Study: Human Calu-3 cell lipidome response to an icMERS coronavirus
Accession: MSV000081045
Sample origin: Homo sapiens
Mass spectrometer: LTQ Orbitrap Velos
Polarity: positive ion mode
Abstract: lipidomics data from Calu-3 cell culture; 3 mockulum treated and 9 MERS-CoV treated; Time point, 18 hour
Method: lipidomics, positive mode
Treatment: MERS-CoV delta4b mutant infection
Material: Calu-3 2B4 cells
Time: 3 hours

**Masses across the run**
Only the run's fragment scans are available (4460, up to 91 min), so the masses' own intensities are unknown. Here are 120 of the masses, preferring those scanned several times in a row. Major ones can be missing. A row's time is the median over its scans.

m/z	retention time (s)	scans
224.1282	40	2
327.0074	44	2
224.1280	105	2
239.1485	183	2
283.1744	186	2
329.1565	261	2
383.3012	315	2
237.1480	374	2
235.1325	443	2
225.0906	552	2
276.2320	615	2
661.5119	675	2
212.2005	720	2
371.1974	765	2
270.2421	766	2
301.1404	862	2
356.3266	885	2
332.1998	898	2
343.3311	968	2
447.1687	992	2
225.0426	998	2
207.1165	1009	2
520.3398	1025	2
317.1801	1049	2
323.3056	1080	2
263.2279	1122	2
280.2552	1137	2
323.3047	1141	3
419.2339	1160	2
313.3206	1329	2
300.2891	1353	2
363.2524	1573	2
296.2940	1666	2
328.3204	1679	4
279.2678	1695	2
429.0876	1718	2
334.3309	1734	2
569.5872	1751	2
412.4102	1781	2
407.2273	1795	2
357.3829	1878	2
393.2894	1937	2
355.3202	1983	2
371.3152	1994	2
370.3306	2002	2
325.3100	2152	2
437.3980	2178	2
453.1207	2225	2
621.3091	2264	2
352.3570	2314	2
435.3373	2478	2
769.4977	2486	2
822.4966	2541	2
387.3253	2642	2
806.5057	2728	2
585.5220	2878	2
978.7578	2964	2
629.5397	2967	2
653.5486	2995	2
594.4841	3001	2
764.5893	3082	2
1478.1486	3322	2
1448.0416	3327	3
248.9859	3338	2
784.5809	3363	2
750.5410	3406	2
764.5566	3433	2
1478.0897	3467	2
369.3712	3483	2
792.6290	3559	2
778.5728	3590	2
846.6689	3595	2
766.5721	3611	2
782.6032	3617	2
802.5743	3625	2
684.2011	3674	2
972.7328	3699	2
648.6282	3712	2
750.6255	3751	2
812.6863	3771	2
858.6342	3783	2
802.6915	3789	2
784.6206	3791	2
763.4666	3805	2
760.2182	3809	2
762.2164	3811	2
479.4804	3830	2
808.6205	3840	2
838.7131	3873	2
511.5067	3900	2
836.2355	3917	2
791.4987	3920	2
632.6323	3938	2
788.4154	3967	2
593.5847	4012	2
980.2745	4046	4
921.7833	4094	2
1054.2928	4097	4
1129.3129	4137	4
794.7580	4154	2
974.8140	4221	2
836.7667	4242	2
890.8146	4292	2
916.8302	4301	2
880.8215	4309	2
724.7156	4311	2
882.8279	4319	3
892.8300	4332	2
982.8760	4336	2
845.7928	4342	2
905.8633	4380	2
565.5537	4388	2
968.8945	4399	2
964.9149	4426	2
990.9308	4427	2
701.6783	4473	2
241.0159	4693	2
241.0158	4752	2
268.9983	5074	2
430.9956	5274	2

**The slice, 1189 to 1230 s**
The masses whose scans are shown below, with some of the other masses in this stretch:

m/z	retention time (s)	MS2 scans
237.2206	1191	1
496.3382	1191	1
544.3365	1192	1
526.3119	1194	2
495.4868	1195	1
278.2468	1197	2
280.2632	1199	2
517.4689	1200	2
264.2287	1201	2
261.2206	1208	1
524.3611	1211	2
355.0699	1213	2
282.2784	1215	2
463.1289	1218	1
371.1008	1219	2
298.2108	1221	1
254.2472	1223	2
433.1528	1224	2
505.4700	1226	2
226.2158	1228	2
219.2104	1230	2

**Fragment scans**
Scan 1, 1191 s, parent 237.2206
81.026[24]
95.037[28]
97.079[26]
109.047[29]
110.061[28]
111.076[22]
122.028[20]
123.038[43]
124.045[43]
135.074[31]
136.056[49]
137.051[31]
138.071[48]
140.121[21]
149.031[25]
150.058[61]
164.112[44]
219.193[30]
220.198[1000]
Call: Composition C16H29O+; not identified further. A better scan would help confirm this. Some main peaks are unassigned, so the spectrum may be mixed.

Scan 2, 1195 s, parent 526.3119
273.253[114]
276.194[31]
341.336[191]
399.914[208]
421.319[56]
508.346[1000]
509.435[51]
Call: Tentative composition C24H49NO9P+. A better scan would help confirm this. Some main peaks are unassigned, so the spectrum may be mixed.

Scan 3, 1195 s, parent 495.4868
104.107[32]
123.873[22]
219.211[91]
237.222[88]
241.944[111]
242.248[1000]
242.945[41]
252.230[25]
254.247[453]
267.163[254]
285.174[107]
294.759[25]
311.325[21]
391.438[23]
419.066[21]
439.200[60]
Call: Tentative composition C31H63N2O2+. A better scan would help confirm this. (p = 0.79).
Ranked candidates for C31H62N2O2 [M+H]+: N-[(pentadecanoylamino)methyl]pentadecanamide, CCCCCCCCCCCCCCC(=O)NCNC(=O)CCCCCCCCCCCCCC (0.17); other (0.83)
Assigned peaks: 254.247 = C16H32NO+; 242.248 = C15H32NO+; 237.222 = C16H29O+; 219.211 = C16H27+

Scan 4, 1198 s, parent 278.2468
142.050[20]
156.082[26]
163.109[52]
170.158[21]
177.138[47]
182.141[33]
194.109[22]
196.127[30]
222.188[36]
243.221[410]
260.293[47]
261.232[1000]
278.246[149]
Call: Composition C18H32NO+; not identified further. A better scan would help confirm this. Some main peaks are unassigned, so the spectrum may be mixed.

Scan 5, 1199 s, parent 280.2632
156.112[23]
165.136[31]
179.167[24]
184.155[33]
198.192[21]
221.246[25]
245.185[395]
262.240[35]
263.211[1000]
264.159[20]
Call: Composition C18H34NO+; not identified further. A better scan would help confirm this. Some main peaks are unassigned, so the spectrum may be mixed.

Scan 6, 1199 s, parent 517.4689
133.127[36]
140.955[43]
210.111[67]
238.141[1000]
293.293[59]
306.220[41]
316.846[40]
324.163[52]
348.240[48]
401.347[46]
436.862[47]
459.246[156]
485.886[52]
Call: Tentative composition C31H62N2NaO2+. Another ion of the same compound would help confirm this. Some main peaks are unassigned, so the spectrum may be mixed.

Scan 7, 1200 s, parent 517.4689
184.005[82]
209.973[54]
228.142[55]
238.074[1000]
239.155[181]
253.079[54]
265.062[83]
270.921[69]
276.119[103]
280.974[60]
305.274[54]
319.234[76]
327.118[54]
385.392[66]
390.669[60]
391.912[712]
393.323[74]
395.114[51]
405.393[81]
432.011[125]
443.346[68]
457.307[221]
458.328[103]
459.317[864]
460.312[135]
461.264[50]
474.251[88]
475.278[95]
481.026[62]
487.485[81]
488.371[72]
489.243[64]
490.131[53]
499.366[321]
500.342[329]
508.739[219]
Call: Tentative composition C31H62N2NaO2+. Another ion of the same compound would help confirm this.

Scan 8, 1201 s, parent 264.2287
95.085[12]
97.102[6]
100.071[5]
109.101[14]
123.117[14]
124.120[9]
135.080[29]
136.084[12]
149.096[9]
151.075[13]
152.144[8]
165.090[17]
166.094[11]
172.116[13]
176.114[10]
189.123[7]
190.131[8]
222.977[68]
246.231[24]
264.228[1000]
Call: Tentative composition C15H31NNaO+. Another ion of the same compound would help confirm this.

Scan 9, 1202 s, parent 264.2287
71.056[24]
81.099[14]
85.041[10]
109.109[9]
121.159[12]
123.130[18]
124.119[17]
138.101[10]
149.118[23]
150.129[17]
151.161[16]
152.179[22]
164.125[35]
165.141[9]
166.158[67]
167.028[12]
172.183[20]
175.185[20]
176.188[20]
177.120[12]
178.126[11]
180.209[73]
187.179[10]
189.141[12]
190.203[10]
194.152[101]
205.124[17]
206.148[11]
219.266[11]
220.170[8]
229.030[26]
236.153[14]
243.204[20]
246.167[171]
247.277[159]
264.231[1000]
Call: Tentative composition C15H31NNaO+. Another ion of the same compound would help confirm this.

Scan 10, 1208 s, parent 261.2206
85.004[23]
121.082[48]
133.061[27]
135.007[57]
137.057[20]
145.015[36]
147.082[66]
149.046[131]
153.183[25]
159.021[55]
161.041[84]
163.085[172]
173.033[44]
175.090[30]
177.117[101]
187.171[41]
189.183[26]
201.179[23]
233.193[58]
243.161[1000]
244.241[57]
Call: Composition C18H29O+; not identified further. A better scan would help confirm this. Some main peaks are unassigned, so the spectrum may be mixed.

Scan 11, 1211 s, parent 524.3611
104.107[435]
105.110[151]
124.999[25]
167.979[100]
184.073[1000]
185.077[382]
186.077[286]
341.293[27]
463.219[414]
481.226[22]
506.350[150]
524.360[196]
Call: Tentative composition C26H53NO7P+. The selected precursor is its M+2 isotope peak. (p = 0.73)

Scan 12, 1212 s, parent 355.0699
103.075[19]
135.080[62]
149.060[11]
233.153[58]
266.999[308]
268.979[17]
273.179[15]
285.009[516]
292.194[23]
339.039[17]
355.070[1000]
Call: Reads as siloxane background ion. (p = 0.95)

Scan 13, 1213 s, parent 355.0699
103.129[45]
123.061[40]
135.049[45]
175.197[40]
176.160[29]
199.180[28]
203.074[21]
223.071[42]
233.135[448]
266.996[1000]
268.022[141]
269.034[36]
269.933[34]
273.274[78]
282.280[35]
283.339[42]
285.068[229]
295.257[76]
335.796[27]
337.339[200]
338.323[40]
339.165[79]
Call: Reads as siloxane background ion. A better scan would help confirm this. (p = 0.93)

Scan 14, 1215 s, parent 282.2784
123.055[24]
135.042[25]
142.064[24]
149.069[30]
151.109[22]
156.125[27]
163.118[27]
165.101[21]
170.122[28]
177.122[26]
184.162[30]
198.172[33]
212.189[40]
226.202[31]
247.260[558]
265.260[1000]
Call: Composition C18H36NO+; not identified further. A better scan would help confirm this. Some main peaks are unassigned, so the spectrum may be mixed.

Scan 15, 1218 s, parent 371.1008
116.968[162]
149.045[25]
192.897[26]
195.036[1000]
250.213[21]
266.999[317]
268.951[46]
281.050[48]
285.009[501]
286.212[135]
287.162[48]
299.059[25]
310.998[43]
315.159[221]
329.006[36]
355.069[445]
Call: Reads as siloxane background ion. (p = 0.95)

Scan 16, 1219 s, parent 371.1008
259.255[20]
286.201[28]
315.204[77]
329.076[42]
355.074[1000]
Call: Reads as siloxane background ion. A better scan would help confirm this. (p = 0.93)

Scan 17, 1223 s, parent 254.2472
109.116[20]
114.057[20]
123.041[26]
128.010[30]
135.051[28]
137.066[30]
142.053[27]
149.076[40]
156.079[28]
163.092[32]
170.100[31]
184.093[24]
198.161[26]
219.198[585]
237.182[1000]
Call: Composition C16H32NO+; not identified further. A better scan would help confirm this. Some main peaks are unassigned, so the spectrum may be mixed.

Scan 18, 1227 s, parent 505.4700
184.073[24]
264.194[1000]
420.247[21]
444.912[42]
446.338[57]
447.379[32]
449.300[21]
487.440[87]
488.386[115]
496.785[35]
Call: Tentative composition C30H62N2NaO2+. Another ion of the same compound would help confirm this.

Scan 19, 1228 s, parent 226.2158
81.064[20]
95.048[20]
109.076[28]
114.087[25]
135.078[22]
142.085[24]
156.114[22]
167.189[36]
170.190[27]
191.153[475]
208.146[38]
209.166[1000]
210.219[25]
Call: Composition C14H28NO+; not identified further. A better scan would help confirm this. Some main peaks are unassigned, so the spectrum may be mixed.

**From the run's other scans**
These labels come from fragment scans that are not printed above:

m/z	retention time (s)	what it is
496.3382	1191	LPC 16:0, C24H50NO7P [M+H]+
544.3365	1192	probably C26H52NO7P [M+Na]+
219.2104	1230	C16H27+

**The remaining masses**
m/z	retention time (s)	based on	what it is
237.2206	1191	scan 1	probably C16H29O+ (the spectrum may be mixed)
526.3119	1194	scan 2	tentatively C24H49NO9P+ (the spectrum may be mixed)
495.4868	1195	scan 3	tentatively C31H63N2O2+
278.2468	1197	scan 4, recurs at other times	probably C18H32NO+ (the spectrum may be mixed) (perhaps background, or a peak's tail)
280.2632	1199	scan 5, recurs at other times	probably C18H34NO+ (the spectrum may be mixed) (perhaps background, or a peak's tail)
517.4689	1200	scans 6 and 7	tentatively C31H62N2NaO2+ (the spectrum may be mixed)
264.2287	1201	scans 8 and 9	tentatively C15H31NNaO+
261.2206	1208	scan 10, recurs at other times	probably C18H29O+ (the spectrum may be mixed) (perhaps background, or a peak's tail)
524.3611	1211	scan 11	perhaps an isotope peak of C26H53NO7P+
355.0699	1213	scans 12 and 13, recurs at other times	probably a siloxane background ion (perhaps background, or a peak's tail)
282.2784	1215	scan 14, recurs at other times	probably C18H36NO+ (the spectrum may be mixed) (perhaps background, or a peak's tail)
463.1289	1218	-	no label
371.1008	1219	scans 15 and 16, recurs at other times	probably a siloxane background ion (perhaps background, or a peak's tail)
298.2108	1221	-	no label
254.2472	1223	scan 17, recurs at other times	probably C16H32NO+ (the spectrum may be mixed) (perhaps background, or a peak's tail)
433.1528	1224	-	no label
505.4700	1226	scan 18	tentatively C30H62N2NaO2+
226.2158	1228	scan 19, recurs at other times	probably C14H28NO+ (the spectrum may be mixed) (perhaps background, or a peak's tail)